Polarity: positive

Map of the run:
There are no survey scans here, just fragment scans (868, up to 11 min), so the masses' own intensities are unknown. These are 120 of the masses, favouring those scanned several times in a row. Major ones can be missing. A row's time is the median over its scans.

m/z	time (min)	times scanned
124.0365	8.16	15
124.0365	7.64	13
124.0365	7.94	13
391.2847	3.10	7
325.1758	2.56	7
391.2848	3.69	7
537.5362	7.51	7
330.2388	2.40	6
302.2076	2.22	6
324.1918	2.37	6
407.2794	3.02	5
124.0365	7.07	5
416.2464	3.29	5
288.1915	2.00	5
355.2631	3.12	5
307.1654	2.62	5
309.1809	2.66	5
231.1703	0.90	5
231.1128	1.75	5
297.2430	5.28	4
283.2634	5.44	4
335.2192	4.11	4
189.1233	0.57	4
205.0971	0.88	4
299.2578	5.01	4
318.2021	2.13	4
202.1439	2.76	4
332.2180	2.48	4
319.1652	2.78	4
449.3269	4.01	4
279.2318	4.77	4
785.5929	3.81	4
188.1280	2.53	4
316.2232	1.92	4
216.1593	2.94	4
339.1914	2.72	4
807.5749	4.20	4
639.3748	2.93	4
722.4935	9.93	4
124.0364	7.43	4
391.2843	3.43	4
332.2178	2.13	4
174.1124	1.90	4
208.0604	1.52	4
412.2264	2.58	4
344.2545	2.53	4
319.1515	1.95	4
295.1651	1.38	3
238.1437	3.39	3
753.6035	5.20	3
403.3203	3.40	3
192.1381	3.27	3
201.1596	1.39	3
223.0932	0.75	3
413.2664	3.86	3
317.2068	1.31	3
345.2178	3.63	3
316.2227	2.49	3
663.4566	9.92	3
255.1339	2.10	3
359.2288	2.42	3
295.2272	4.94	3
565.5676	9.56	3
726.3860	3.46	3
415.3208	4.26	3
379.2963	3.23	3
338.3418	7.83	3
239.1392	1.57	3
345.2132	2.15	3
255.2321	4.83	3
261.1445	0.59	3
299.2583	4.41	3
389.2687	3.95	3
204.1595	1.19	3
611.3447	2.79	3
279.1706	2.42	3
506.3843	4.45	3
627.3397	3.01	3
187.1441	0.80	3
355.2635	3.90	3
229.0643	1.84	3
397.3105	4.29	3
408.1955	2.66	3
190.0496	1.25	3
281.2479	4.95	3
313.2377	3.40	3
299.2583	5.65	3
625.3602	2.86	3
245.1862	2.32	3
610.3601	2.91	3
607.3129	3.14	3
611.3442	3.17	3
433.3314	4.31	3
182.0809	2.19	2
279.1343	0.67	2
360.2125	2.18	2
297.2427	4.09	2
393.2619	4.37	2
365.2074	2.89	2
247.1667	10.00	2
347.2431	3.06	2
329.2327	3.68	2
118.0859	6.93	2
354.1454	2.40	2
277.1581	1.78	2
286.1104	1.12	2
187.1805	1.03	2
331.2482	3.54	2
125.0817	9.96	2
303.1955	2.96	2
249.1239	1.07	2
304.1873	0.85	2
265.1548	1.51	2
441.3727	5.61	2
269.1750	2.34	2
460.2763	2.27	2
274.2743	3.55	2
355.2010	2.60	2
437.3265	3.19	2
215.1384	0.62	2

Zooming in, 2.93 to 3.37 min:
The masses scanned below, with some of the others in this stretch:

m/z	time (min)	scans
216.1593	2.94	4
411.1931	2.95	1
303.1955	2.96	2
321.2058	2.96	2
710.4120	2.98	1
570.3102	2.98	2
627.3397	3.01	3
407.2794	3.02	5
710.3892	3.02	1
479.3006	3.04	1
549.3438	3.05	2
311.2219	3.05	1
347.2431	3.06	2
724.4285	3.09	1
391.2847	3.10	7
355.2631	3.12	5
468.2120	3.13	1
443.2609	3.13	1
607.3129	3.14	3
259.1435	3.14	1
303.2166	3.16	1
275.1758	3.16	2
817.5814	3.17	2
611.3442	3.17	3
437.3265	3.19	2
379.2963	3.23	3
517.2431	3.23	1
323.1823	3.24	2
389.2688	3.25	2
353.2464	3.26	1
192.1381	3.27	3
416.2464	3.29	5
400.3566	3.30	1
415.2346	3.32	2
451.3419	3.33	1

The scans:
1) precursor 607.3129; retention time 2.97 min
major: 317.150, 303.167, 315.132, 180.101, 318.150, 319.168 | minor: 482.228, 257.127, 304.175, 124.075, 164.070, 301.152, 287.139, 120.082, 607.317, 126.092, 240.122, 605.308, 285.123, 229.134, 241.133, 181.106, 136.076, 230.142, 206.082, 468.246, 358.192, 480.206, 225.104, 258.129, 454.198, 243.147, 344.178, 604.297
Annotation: Peaks explained: 482.228 C26H32N3O6+, 317.150 C17H21N2O4+, 257.127 C15H17N2O2+, 180.101 C10H14NO2+. Tentative composition C33H43N4O7+.

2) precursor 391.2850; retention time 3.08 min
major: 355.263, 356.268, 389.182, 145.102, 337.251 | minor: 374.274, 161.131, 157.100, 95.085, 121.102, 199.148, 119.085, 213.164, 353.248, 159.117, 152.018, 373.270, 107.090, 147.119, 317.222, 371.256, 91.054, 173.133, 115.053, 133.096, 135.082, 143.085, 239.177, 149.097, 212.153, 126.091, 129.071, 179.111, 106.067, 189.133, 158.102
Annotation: The ion is C24H39O4+.

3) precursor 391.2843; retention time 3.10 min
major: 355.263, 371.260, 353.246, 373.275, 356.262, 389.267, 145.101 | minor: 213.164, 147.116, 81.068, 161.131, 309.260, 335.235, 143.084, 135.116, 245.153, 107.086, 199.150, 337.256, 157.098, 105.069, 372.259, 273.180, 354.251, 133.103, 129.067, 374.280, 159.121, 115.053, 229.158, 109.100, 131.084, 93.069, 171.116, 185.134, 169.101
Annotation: The ion is C24H39O4+.

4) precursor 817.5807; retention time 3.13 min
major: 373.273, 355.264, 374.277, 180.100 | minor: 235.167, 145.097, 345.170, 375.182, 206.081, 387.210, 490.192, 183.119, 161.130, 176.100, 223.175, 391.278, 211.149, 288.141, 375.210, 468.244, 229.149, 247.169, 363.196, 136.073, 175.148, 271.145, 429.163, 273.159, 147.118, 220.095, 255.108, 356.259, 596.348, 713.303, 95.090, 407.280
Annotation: The ion is C48H81O10+.

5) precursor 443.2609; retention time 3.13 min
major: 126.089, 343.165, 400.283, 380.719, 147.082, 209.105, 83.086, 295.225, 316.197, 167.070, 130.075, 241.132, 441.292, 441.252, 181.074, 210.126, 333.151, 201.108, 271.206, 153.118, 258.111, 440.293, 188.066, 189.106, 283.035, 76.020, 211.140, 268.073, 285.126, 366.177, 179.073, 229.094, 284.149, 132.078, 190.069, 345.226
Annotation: Small ions: 83.086 C6H11+. No confident formula. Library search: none.

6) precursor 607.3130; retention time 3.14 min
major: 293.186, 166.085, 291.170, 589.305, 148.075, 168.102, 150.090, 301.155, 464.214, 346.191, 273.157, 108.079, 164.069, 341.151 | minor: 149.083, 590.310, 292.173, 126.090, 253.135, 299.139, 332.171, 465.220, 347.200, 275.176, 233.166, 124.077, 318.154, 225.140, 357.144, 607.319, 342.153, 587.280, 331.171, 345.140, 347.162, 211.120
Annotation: Fragments: 301.155 C17H21N2O3+, 293.186 C16H25N2O3+, 291.170 C16H23N2O3+, 168.102 C9H14NO2+, 150.090 C9H12NO+, 148.075 C9H10NO+. C33H43N4O7+; most likely C33H42N4O7 as [M+H]+. No structure assigned.

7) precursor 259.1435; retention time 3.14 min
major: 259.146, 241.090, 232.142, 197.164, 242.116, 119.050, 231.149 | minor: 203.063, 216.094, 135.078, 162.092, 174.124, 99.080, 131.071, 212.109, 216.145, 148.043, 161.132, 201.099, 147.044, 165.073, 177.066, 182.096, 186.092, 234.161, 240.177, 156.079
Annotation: Precursor loses CO to 231.149. Small ions: 161.132 C12H17+, 99.080 C6H11O+. No confident formula. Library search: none.

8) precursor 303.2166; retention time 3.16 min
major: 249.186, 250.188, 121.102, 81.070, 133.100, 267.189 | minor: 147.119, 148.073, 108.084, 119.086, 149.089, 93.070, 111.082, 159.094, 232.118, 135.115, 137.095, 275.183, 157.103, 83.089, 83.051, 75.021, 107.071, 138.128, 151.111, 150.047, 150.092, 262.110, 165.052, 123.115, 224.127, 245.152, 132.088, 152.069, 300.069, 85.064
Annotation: Precursor loses 3 H2O to 249.186. Tentative composition C16H31O5+.

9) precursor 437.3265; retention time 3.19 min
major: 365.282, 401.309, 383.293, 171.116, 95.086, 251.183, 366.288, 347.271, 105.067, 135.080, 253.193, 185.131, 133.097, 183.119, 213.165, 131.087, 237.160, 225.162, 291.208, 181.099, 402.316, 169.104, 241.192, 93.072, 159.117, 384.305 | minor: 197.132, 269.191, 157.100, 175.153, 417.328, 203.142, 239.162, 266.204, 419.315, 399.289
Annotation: Precursor loses H2O to 419.315. Assigned ions: 383.293 C26H39O2+, 171.116 C13H15+, 135.080 C9H11O+, 95.086 C7H11+. Tentative composition C26H45O5+.

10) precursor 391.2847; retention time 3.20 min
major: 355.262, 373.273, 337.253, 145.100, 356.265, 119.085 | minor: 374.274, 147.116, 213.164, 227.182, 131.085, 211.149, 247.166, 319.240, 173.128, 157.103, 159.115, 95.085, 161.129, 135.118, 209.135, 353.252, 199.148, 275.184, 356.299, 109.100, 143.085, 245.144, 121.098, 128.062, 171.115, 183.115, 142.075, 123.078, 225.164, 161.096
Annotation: The ion is C24H39O4+.

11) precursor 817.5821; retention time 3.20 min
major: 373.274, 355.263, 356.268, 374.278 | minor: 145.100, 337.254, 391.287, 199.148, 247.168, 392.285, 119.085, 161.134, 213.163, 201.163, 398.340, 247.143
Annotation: The ion is C48H81O10+.

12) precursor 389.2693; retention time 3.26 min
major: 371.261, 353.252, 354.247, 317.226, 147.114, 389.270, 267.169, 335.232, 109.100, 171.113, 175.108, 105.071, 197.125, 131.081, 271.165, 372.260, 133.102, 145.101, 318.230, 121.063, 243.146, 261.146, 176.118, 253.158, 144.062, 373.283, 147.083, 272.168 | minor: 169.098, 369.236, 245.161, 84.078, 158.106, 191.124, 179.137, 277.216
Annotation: Tentative composition C24H37O4+. Much of the strong signal is not assigned to this ion.

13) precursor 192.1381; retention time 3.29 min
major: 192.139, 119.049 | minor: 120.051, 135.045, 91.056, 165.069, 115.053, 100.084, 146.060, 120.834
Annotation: The ion is C12H18NO+. This scan alone may not settle the call.

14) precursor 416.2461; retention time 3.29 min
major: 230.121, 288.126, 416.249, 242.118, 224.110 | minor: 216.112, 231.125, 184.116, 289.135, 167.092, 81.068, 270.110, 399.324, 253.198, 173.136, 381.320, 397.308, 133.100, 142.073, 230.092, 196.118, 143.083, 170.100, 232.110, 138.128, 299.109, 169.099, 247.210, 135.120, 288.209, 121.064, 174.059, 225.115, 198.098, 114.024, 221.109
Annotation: Small ions: 167.092 C6H15O5+, 138.128 C9H16N+. Ranked ion formulas (unconfirmed): C21H38NO5S+, score 0.38. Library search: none.

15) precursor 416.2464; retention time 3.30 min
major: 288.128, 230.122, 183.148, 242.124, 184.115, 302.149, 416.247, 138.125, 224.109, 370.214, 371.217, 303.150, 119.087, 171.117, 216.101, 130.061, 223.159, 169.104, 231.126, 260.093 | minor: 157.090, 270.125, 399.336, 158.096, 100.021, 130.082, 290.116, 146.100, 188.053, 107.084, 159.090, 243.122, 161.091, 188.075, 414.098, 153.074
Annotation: Small ions: 171.117 C13H15+, 158.096 C11H12N+. No confident formula. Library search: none.

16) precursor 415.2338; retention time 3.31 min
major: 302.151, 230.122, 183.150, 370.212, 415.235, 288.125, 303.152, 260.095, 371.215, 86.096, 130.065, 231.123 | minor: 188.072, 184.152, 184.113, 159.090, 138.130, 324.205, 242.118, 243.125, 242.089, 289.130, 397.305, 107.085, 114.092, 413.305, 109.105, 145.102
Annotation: Precursor loses CH3NO to 370.212. Fragment formulas: 370.212 C21H28N3O3+, 183.150 C10H19N2O+, 86.096 C5H12N+. Tentative composition C22H31N4O4+.
Chance of each structure for C22H30N4O4 [M+H]+: CCC(C)C(NC(=O)C1CCCN1)C(=O)NC(Cc1c[nH]c2ccccc12)C(=O)O (0.06) | CC(C)CC(NC(=O)C1CCCN1)C(=O)NC(Cc1c[nH]c2ccccc12)C(=O)O (0.06) | CCC(C)C(N)C(=O)N1CCCC1C(=O)NC(Cc1c[nH]c2ccccc12)C(=O)O (0.04) | CC(C)CC(N)C(=O)N1CCCC1C(=O)NC(Cc1c[nH]c2ccccc12)C(=O)O (0.04) | other (0.80)

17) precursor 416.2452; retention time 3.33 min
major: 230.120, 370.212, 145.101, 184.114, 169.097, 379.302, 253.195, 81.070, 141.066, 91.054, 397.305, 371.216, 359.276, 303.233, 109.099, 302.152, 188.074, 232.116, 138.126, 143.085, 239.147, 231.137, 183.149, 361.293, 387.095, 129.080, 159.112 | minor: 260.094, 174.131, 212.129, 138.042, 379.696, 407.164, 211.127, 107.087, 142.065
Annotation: Tentative composition C21H38NO5S+. This spectrum alone may not be enough to confirm it.

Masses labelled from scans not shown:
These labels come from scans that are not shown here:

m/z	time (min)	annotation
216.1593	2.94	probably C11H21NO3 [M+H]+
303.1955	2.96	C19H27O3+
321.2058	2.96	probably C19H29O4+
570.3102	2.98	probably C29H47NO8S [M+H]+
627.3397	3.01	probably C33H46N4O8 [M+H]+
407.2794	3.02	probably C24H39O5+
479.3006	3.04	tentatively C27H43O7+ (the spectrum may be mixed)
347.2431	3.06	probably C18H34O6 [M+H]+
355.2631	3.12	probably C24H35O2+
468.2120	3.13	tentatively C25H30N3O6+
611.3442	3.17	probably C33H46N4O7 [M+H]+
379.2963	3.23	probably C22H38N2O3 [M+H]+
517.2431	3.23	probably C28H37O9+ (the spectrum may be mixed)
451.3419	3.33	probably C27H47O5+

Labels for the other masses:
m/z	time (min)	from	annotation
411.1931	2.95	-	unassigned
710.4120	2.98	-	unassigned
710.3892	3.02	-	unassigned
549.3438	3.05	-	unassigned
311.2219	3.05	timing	probably [M+H-2H2O]+ of the molecule that gives 347.2431 (C18H34O6)
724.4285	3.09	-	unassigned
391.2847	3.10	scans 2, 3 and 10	C24H39O4+
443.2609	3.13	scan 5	unassigned
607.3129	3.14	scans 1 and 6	probably C33H42N4O7 [M+H]+
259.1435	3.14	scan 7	unassigned
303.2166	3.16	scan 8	tentatively C16H31O5+
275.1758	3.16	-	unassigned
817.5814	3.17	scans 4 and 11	C48H81O10+
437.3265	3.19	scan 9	tentatively C26H45O5+
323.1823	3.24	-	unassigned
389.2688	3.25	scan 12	tentatively C24H37O4+ (the spectrum may be mixed)
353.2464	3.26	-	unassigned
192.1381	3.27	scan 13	probably C12H18NO+
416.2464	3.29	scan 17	tentatively C21H38NO5S+
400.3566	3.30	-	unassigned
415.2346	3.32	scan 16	tentatively C22H31N4O4+

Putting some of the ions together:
- At 3.06 min, 2 masses probably come from one molecule, C18H34O6: 347.2431 [M+H]+ and 311.2219 [M+H-2H2O]+.